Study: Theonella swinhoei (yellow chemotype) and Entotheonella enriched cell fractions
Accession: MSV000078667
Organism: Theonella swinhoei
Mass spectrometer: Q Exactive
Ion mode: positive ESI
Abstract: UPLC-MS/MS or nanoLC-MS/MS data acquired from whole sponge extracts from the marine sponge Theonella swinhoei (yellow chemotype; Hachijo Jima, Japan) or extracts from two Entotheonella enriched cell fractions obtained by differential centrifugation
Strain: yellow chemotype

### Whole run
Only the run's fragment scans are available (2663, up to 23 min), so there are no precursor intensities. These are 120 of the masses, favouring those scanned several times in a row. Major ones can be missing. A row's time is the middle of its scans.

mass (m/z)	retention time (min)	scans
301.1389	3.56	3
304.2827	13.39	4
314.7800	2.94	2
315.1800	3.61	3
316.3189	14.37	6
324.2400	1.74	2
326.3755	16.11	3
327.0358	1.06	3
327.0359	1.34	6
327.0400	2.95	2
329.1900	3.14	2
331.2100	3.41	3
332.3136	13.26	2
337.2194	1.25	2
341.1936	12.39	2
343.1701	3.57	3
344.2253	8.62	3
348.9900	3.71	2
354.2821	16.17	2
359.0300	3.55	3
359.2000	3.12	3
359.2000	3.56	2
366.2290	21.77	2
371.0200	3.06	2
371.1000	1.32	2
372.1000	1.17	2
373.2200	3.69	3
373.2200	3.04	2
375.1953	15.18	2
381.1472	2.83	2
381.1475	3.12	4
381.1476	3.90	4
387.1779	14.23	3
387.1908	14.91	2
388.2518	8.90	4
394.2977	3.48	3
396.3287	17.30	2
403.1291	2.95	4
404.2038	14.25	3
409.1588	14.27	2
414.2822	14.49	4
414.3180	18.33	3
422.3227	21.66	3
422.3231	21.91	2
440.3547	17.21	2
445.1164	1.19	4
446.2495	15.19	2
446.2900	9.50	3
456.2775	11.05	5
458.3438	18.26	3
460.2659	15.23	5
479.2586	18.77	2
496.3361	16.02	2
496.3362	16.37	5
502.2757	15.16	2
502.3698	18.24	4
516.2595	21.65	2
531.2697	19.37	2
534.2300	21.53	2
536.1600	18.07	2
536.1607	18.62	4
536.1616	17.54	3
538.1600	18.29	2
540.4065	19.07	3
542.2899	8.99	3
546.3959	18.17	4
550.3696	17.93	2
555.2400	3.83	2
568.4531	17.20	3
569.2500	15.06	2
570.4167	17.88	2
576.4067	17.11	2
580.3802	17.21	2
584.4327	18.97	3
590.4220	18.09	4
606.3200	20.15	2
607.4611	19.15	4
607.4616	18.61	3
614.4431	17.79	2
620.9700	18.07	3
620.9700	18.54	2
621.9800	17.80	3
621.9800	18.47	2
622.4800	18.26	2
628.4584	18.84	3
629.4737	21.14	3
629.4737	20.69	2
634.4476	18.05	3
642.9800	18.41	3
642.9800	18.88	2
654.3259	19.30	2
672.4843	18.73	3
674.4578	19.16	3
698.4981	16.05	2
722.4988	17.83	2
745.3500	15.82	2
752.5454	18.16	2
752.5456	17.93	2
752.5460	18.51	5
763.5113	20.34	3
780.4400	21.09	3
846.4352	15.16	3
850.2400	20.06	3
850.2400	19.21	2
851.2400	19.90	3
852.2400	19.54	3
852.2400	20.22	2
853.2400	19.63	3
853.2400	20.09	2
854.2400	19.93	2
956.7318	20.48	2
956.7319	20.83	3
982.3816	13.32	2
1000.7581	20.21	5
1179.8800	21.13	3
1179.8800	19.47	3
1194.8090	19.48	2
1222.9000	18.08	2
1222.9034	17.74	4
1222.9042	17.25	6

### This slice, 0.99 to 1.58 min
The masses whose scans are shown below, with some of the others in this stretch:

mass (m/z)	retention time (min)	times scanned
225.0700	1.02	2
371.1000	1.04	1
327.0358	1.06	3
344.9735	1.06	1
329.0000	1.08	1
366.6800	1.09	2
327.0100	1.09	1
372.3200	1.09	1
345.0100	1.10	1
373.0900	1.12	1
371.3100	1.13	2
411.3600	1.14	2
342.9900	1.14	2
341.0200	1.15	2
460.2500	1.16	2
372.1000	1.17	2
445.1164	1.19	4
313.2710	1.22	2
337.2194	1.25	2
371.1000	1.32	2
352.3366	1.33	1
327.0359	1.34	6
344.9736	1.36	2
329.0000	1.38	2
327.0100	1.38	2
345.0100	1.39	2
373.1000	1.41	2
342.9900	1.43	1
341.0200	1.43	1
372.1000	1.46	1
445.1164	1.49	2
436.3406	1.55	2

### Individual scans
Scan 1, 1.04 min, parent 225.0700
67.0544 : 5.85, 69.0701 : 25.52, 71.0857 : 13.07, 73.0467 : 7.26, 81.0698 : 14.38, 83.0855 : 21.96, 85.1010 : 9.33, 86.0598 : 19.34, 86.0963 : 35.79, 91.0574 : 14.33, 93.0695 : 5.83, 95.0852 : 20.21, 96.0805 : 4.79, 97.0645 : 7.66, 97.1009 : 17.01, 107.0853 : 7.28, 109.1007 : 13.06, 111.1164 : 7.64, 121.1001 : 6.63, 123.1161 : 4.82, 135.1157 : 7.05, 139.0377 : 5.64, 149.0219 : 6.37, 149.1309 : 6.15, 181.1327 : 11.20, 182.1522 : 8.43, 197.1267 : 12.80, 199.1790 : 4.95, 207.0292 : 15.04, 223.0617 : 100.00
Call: Small ions: 121.1001 C9H13+, 109.1007 C8H13+, 107.0853 C8H11+, 97.0645 C6H9O+, 95.0852 C7H11+, 93.0695 C7H9+, 86.0598 C4H8NO+, 83.0855 C6H11+, 81.0698 C6H9+, 71.0857 C5H11+, 69.0701 C5H9+, 67.0544 C5H7+.

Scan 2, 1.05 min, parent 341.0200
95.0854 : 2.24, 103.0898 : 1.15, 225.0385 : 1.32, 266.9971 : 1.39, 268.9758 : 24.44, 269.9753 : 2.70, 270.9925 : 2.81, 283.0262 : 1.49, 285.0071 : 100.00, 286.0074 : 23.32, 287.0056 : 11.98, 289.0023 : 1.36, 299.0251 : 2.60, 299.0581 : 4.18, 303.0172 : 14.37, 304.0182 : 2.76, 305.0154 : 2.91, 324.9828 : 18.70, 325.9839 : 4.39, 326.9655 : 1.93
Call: Likely siloxane background ion.

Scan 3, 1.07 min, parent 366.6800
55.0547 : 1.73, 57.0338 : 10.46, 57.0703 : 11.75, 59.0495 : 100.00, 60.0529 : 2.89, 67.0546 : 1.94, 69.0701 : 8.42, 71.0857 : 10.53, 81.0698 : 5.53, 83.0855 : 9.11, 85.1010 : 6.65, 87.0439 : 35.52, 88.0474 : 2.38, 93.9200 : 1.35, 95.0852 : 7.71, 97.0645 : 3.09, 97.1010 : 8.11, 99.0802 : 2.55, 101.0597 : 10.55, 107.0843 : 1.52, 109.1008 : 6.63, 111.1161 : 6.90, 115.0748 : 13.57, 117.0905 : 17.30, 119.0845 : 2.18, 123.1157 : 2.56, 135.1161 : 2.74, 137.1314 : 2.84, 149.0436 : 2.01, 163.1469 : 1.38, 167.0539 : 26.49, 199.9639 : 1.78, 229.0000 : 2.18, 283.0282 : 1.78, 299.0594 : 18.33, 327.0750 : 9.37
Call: Small ions: 117.0905 C6H13O2+, 115.0748 C6H11O2+, 111.1161 C8H15+, 109.1008 C8H13+, 101.0597 C5H9O2+, 97.1010 C7H13+, 95.0852 C7H11+, 87.0439 C4H7O2+, 85.1010 C6H13+, 83.0855 C6H11+, 81.0698 C6H9+, 71.0857 C5H11+, 69.0701 C5H9+, 57.0338 C3H5O+.

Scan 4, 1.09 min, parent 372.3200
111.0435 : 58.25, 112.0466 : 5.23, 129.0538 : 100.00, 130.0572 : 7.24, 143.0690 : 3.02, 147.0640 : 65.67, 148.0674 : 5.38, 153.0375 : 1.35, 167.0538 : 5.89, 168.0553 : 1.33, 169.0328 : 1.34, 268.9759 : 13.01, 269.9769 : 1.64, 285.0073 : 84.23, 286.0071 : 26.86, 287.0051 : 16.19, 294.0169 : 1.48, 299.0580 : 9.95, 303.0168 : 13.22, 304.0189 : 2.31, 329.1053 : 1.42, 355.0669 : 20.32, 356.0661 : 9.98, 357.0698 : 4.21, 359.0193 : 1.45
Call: Small ions: 129.0538 C6H9O3+, 111.0435 C6H7O2+.

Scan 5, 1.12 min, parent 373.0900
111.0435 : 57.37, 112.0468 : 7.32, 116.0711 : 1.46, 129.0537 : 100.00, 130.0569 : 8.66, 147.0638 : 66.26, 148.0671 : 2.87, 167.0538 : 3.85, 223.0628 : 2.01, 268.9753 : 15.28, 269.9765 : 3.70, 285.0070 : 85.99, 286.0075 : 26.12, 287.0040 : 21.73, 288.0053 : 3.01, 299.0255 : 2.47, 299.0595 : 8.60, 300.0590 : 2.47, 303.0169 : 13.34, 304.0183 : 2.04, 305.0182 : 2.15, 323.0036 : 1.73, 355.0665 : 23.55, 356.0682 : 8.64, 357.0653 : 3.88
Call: Likely siloxane background ion.

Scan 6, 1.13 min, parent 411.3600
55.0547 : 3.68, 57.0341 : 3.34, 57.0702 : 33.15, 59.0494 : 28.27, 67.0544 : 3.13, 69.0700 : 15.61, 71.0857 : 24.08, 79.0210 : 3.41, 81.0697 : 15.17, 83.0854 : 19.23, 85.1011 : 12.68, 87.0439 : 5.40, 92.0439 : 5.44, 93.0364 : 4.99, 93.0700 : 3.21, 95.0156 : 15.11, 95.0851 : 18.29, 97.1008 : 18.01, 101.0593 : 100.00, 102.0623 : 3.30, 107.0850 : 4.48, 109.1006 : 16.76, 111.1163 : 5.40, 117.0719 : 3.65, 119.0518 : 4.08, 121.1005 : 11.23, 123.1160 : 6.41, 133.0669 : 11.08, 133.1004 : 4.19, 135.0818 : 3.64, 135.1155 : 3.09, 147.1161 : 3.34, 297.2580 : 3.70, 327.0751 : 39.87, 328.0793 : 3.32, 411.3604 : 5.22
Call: Small ions: 123.1160 C9H15+, 121.1005 C9H13+, 111.1163 C8H15+, 109.1006 C8H13+, 101.0593 C5H9O2+, 97.1008 C7H13+, 95.0851 C7H11+, 87.0439 C4H7O2+, 85.1011 C6H13+, 83.0854 C6H11+, 81.0697 C6H9+, 71.0857 C5H11+, 69.0700 C5H9+, 59.0494 C3H7O+, 57.0702 C4H9+.

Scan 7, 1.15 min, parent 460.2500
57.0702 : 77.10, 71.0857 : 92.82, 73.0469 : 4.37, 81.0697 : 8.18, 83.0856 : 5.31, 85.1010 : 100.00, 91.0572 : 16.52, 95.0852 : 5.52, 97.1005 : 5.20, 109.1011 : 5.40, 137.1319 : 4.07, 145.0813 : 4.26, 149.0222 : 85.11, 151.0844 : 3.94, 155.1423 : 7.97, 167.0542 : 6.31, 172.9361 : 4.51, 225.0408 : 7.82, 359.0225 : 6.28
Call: Likely siloxane background ion. This scan alone may not settle the call.

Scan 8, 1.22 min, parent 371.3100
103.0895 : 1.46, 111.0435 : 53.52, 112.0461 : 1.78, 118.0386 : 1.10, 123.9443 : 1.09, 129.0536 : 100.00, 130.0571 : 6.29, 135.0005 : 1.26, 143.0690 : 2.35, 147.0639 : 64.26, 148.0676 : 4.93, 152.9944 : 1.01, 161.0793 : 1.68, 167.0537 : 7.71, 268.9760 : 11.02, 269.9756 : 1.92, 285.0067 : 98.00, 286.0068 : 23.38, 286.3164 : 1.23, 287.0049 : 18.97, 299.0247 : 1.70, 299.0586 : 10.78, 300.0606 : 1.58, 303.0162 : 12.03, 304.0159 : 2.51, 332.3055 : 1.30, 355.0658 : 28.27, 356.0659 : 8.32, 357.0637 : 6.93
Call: Likely siloxane background ion.

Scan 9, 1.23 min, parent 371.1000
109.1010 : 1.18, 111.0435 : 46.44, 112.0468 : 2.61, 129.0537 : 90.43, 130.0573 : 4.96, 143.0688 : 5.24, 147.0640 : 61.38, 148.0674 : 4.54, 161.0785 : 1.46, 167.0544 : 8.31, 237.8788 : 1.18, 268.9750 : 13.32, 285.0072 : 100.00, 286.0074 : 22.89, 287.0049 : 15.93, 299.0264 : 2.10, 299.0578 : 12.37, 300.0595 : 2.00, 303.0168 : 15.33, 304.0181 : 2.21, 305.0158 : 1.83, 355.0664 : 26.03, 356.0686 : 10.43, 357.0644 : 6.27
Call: Reads as magnesium adduct ion (MgC11H23O12+).

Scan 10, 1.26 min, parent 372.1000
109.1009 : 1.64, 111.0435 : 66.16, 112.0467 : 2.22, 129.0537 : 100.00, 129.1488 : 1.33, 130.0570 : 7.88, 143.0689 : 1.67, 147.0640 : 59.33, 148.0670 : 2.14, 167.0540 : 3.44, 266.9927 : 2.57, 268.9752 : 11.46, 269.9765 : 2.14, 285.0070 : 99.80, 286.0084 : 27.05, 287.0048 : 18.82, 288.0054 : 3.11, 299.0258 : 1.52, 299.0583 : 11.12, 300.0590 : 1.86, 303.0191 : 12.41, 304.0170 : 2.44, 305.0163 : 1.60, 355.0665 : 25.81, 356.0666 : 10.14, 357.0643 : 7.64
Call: Likely siloxane background ion.

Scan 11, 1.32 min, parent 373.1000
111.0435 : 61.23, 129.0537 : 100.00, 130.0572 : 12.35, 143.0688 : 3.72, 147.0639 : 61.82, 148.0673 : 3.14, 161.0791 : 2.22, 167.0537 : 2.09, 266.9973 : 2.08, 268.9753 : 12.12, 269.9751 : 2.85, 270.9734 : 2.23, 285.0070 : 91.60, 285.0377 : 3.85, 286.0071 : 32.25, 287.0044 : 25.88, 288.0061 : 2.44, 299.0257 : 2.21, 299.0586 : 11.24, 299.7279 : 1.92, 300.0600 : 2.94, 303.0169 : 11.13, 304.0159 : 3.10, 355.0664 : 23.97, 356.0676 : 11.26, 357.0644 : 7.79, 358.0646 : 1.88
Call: Reads as magnesium adduct ion (MgC18H18N2O4Na+).

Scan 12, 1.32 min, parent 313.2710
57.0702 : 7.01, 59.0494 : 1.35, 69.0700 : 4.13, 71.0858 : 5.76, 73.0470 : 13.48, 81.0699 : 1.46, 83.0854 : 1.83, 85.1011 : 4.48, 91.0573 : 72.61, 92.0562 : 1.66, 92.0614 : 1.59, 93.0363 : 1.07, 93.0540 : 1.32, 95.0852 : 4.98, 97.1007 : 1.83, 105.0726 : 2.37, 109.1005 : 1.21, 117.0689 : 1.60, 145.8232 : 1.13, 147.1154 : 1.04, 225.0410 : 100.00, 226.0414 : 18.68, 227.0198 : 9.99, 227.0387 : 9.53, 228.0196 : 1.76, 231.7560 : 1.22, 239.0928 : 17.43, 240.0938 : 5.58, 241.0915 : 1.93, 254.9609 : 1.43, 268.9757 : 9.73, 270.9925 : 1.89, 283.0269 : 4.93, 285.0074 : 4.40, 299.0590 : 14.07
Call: The ion is C19H37O3+. Much of the strong signal is not assigned to this ion.

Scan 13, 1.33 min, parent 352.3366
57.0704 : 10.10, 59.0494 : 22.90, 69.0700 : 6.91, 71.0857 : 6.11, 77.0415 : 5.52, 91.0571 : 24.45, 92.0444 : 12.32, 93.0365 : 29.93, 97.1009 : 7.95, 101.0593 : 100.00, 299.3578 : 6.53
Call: Small ions: 101.0593 C5H9O2+, 97.1009 C7H13+, 71.0857 C5H11+, 69.0700 C5H9+, 59.0494 C3H7O+.

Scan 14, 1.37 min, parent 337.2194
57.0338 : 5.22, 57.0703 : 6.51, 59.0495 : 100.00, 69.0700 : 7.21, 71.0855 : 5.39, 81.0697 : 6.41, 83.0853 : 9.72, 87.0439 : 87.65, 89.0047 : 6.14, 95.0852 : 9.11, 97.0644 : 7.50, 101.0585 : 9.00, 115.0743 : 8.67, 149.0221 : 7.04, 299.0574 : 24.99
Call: C16H33O7+; most likely C16H32O7 as [M+H]+. No structure assigned.
Annotated peaks:
115.0743 = C6H11O2+
101.0585 = C5H9O2+
97.0644 = C6H9O+
95.0852 = C7H11+
87.0439 = C4H7O2+
83.0853 = C6H11+
81.0697 = C6H9+
71.0855 = C5H11+
69.0700 = C5H9+
59.0495 = C3H7O+
57.0703 = C4H9+
57.0338 = C3H5O+

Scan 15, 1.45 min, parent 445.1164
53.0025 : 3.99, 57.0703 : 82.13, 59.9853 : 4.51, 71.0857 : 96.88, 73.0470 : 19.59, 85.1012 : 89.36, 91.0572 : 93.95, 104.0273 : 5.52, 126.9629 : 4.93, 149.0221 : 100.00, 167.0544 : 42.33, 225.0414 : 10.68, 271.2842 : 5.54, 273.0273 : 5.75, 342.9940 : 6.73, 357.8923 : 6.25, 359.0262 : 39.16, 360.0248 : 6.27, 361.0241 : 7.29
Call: Small ions: 85.1012 C6H13+, 71.0857 C5H11+. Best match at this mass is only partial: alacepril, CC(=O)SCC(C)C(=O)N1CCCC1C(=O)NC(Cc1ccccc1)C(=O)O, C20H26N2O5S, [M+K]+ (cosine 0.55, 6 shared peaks).

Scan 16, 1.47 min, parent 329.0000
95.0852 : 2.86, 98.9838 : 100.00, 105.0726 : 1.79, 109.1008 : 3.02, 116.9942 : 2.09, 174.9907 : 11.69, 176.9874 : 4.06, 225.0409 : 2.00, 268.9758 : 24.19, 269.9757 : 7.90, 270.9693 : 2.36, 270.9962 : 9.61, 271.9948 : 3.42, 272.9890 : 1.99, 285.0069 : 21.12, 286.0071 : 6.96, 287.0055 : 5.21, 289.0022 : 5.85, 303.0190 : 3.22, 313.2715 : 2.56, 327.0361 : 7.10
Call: [M+K]+ of C10H14N2O4S2; a weak lead is sultiame, NS(=O)(=O)c1ccc(N2CCCCS2(=O)=O)cc1 or something close to it.
Candidates for C10H14N2O4S2 [M+K]+, with the chance of each:
sultiame, NS(=O)(=O)c1ccc(N2CCCCS2(=O)=O)cc1: 41%
none of these: 59%
Annotated peaks:
270.9962 = C8H12KN2O2S2+ loss of C2H2O2
176.9874 = C6H6KN2S+ loss of C4H8O4S
98.9838 = C2H4KO2+

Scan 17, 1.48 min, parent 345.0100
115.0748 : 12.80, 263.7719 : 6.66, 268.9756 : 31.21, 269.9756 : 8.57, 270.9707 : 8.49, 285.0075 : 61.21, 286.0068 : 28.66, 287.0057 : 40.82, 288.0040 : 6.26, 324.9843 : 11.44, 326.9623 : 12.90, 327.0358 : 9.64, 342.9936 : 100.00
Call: Small ions: 115.0748 C6H11O2+. Candidate ion formulas, none certain: C9H13O12S+, score 0.10.

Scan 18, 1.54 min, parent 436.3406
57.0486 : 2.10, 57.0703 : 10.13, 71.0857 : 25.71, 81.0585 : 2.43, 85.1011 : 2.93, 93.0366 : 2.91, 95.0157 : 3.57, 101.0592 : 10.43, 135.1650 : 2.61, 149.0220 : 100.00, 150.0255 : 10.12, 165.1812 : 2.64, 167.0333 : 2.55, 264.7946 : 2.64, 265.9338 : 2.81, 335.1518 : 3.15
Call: C26H46NO4+; most likely C26H42O4 as [M+NH4]+. No structure assigned.
Candidates for C26H42O4 [M+NH4]+, with the chance of each:
Dinonyl phthalate, CCCCCCCCCOC(=O)c1ccccc1C(=O)OCCCCCCCCC: 11%
Octyl decyl phthalate, CCCCCCCCCCOC(=O)c1ccccc1C(=O)OCCCCCCCC: 5%
1-O-heptyl 2-O-undecyl benzene-1,2-dicarboxylate, CCCCCCCCCCCOC(=O)c1ccccc1C(=O)OCCCCCCC: 4%
bis(2-ethylheptyl) benzene-1,2-dicarboxylate, CCCCCC(CC)COC(=O)c1ccccc1C(=O)OCC(CC)CCCCC: 3%
none of these: 77%
Annotated peaks:
149.0220 = C8H5O3+
101.0592 = C5H9O2+
71.0857 = C5H11+
57.0703 = C4H9+

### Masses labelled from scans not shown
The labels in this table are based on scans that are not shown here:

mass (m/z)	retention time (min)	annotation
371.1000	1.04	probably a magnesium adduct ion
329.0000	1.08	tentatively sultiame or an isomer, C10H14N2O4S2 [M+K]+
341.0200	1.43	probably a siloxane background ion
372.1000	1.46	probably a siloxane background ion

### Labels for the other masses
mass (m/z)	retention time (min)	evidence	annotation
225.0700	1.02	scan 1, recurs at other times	no label (perhaps background, or a peak's tail)
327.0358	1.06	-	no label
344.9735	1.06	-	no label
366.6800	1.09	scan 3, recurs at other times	no label (perhaps background, or a peak's tail)
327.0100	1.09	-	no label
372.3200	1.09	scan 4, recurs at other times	no label (perhaps background, or a peak's tail)
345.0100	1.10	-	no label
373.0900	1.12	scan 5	probably a siloxane background ion
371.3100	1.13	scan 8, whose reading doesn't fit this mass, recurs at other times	no label (perhaps background, or a peak's tail)
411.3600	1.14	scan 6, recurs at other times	no label (perhaps background, or a peak's tail)
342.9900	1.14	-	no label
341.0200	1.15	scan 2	probably a siloxane background ion
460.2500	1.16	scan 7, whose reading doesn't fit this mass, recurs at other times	no label (perhaps background, or a peak's tail)
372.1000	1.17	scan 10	probably a siloxane background ion
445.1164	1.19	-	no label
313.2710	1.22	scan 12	probably C19H37O3+ (the spectrum may be mixed)
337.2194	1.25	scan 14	probably C16H32O7 [M+H]+
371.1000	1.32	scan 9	probably a magnesium adduct ion
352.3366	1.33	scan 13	no label
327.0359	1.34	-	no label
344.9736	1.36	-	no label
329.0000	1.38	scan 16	tentatively sultiame or an isomer, C10H14N2O4S2 [M+K]+
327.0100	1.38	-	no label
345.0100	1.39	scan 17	no label
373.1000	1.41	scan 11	probably a magnesium adduct ion
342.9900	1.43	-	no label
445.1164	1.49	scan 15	no label
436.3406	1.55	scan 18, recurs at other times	probably C26H42O4 [M+NH4]+ (perhaps background, or a peak's tail)